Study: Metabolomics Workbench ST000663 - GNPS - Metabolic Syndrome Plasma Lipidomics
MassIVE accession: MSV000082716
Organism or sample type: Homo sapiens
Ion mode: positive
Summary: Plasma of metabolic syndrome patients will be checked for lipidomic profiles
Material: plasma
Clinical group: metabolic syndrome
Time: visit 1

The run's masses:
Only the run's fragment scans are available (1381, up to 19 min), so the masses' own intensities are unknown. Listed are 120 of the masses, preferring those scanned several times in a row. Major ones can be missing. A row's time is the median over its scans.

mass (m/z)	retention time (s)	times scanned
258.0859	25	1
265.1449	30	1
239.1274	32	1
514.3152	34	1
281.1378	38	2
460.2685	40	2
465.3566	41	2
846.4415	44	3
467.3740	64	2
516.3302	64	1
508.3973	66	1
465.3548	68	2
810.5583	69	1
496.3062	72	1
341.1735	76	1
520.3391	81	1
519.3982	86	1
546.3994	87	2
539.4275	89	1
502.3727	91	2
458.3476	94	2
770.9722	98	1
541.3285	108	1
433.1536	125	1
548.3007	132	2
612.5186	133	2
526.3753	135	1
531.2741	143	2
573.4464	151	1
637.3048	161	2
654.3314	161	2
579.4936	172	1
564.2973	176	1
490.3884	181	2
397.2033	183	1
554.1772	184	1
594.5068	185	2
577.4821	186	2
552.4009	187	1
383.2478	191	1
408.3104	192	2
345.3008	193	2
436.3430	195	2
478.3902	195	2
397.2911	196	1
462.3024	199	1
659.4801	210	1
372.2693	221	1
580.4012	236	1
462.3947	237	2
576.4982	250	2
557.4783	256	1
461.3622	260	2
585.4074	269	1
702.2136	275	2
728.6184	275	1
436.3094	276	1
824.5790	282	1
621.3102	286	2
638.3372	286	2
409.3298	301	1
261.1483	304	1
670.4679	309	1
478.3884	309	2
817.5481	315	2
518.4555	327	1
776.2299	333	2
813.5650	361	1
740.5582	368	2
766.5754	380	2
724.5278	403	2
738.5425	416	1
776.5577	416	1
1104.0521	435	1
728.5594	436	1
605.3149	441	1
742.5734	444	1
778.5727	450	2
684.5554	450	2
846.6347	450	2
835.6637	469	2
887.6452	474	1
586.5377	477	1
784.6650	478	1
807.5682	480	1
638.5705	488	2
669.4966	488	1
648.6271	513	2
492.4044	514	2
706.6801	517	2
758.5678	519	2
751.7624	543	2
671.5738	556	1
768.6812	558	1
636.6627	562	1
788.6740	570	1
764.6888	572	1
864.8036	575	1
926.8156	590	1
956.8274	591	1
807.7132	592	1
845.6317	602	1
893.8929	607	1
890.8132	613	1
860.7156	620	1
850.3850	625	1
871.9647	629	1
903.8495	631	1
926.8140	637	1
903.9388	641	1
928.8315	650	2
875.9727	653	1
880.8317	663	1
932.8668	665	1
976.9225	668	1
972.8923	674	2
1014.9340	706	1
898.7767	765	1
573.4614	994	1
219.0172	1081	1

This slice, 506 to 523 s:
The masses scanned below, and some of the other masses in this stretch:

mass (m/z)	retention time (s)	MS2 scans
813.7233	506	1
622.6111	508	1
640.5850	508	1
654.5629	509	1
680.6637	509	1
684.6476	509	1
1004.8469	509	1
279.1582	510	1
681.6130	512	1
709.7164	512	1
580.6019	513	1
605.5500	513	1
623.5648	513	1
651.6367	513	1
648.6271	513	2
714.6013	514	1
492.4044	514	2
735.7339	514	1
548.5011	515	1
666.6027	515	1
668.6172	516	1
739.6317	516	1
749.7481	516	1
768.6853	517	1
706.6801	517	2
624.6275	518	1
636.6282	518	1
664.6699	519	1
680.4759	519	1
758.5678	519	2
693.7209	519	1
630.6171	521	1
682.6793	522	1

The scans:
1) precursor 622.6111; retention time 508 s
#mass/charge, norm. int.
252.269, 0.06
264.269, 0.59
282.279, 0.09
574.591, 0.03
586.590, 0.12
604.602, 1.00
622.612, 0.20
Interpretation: Cer 18:1;O2/22:0, C40H79NO3, [M+H]+; ceramide by its class-specific fragments. Double-bond positions are not determined.
Assigned peaks:
- 622.612 C40H80NO3+ precursor
- 604.602 C40H78NO2+ (H2O lost)
- 586.590 C40H76NO+ (2 H2O lost)
- 282.279 C18H36NO+
- 264.269 C18H34N+
- 252.269 C17H34N+

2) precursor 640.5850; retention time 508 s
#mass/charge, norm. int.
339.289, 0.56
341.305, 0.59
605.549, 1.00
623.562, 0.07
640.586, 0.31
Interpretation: Level 3: DG 18:0_18:1 | C39H74O5 | [M+NH4]+.
Assigned peaks:
- 640.586 C39H78NO5+ precursor
- 623.562 C39H75O5+ (NH3 lost)
- 605.549 C39H73O4+ (H2O + NH3 lost)
- 341.305 C21H41O3+
- 339.289 C21H39O3+

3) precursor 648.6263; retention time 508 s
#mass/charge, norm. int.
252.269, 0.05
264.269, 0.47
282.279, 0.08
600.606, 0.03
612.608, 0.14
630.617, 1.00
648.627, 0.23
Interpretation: Lipid: Cer 18:1;O2/24:1 (C42H81NO3, [M+H]+).
Assigned peaks:
- 648.627 C42H82NO3+ precursor
- 630.617 C42H80NO2+ (H2O lost)
- 612.608 C42H78NO+ (2 H2O lost)
- 282.279 C18H36NO+
- 264.269 C18H34N+
- 252.269 C17H34N+

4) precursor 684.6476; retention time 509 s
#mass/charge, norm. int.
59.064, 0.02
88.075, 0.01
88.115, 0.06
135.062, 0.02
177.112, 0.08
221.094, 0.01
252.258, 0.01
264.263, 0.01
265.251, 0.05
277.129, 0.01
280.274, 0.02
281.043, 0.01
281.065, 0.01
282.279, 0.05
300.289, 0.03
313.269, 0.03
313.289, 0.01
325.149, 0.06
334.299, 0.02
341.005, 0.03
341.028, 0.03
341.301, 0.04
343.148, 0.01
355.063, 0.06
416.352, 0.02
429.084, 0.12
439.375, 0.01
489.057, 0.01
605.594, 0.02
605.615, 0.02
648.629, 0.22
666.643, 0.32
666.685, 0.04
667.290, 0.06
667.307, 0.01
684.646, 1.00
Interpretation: Likely formula C42H85NO5 ([M+H]+, ion C42H86NO5+). Likely class: Sphingolipids.
Assigned peaks:
- 684.646 C42H86NO5+ precursor
- 666.643 C42H84NO4+ (H2O lost)
- 648.629 C42H82NO3+ (2 H2O lost)
- 313.289 C23H37+
- 300.289 C18H38NO2+
- 282.279 C18H36NO+
- 265.251 C18H33O+

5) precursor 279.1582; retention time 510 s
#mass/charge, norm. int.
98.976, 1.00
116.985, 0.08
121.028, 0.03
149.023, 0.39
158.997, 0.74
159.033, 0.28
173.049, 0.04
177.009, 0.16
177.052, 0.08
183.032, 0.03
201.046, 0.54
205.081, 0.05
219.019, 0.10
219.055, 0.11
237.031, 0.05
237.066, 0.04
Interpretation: Likely calcium adduct ion: CaC10H27N2O4+.

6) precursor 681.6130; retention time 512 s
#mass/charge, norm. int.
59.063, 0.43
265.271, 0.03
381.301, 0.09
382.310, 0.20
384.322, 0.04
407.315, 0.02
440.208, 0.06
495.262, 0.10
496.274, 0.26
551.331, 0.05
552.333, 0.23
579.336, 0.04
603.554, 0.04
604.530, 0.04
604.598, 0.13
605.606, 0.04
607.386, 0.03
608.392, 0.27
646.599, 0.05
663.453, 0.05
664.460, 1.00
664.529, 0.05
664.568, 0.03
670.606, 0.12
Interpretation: Composition C41H81N2O5+; not identified further. Another ion of the same compound would help confirm this.

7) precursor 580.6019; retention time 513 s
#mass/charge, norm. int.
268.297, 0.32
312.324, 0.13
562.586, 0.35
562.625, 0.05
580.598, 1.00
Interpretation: Composition C38H78NO2+; not identified further. This scan alone may not settle the call.

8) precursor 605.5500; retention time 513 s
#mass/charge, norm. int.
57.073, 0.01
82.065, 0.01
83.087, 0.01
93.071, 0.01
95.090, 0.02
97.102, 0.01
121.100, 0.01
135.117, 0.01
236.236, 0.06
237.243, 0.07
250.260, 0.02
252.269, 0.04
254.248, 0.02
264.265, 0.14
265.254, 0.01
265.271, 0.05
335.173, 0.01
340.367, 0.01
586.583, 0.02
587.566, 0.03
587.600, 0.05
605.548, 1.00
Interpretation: Tentative composition C39H73O4+. Another ion of the same compound would help confirm this.

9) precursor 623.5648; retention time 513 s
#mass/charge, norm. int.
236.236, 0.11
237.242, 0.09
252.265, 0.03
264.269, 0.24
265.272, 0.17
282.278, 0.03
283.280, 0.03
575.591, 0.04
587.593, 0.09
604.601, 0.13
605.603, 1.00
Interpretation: Tentative composition C39H75O5+. Much of the strong signal is not assigned to this ion.

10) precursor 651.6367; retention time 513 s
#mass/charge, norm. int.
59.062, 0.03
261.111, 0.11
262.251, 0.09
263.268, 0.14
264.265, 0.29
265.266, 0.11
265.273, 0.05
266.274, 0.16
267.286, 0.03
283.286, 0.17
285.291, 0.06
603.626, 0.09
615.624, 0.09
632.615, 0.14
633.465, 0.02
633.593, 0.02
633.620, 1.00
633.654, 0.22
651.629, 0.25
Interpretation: Tentative composition C41H83N2O3+. Another ion of the same compound would help confirm this.

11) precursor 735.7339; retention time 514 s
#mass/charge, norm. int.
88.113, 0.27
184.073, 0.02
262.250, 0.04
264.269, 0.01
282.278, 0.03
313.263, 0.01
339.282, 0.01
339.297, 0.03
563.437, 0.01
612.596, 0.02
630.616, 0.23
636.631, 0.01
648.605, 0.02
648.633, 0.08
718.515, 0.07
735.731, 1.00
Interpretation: Low-mass fragments fit 88.113 C5H14N+. Tentative formulas, best first: C47H95N2O3+ 0.15.

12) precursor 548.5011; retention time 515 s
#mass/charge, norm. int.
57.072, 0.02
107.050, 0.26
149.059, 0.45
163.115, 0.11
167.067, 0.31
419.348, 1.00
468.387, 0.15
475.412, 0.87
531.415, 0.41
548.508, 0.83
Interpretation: Composition C35H66NO3+; not identified further. This scan alone may not settle the call.

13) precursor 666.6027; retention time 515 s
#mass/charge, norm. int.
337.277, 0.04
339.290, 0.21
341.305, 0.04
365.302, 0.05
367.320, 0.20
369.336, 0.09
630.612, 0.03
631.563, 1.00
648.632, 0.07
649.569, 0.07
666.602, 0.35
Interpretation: [M+NH4]+ of DG 38:2, C41H76O5 (rule-based lipid annotation).
Assigned peaks:
- 666.602 C41H80NO5+ precursor
- 631.563 C41H75O4+ (H2O + NH3 lost)
- 369.336 C23H45O3+
- 367.320 C23H43O3+
- 339.290 C21H39O3+

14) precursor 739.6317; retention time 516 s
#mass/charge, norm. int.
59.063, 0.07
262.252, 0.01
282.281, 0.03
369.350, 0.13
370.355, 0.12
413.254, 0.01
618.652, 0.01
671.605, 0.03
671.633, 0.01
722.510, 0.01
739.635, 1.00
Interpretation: Tentative composition C47H83N2O4+. Another ion of the same compound would help confirm this.
Assigned peaks:
- 739.635 C47H83N2O4+ precursor
- 671.633 C45H83O3+ (C2N2O lost)
- 671.605 C43H79N2O3+ (C4H4O lost)
- 282.281 C18H36NO+
- 262.252 C18H32N+

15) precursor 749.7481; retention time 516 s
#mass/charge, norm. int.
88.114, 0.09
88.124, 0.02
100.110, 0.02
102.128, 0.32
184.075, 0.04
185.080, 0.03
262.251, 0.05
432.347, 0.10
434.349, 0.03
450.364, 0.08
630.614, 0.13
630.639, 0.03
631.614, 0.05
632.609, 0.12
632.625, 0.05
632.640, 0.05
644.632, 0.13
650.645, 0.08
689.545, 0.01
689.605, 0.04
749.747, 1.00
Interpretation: Low-mass fragments fit 102.128 C6H16N+. Tentative formulas, best first: C48H97N2O3+ 0.09.

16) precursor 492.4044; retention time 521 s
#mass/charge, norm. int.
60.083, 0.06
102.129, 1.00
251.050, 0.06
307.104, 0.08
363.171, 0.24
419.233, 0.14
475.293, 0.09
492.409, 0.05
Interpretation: Low-mass fragments fit 102.129 C6H16N+. Tentative formulas, best first: C30H54NO4+ 0.22.

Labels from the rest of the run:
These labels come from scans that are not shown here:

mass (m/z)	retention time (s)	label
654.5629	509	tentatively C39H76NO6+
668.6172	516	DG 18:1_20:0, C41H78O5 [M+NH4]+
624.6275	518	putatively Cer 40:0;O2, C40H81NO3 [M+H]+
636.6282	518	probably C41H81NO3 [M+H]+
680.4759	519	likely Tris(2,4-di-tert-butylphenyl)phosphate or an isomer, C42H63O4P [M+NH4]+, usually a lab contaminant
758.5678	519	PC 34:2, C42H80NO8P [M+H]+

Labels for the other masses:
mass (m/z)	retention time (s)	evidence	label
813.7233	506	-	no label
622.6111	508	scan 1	Cer 18:1;O2/22:0, C40H79NO3 [M+H]+
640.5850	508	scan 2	DG 18:0_18:1, C39H74O5 [M+NH4]+
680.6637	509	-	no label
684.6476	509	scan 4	probably C42H85NO5 [M+H]+
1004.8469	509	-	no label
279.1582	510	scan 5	probably a calcium adduct ion
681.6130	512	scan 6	probably C41H81N2O5+
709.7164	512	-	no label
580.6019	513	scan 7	probably C38H78NO2+
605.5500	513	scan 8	tentatively C39H73O4+
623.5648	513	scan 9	tentatively C39H75O5+ (the spectrum may be mixed)
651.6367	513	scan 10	tentatively C41H83N2O3+
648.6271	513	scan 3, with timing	Cer 18:1;O2/24:1, C42H81NO3 [M+H]+, though it may just be [M+H-2H2O]+ of the molecule that gives 684.6476 (C42H85NO5)
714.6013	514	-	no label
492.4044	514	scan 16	no label
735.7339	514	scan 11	no label
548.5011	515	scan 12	probably C35H66NO3+
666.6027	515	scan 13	DG 38:2, C41H76O5 [M+NH4]+
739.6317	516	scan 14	tentatively C47H83N2O4+
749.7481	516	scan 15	no label
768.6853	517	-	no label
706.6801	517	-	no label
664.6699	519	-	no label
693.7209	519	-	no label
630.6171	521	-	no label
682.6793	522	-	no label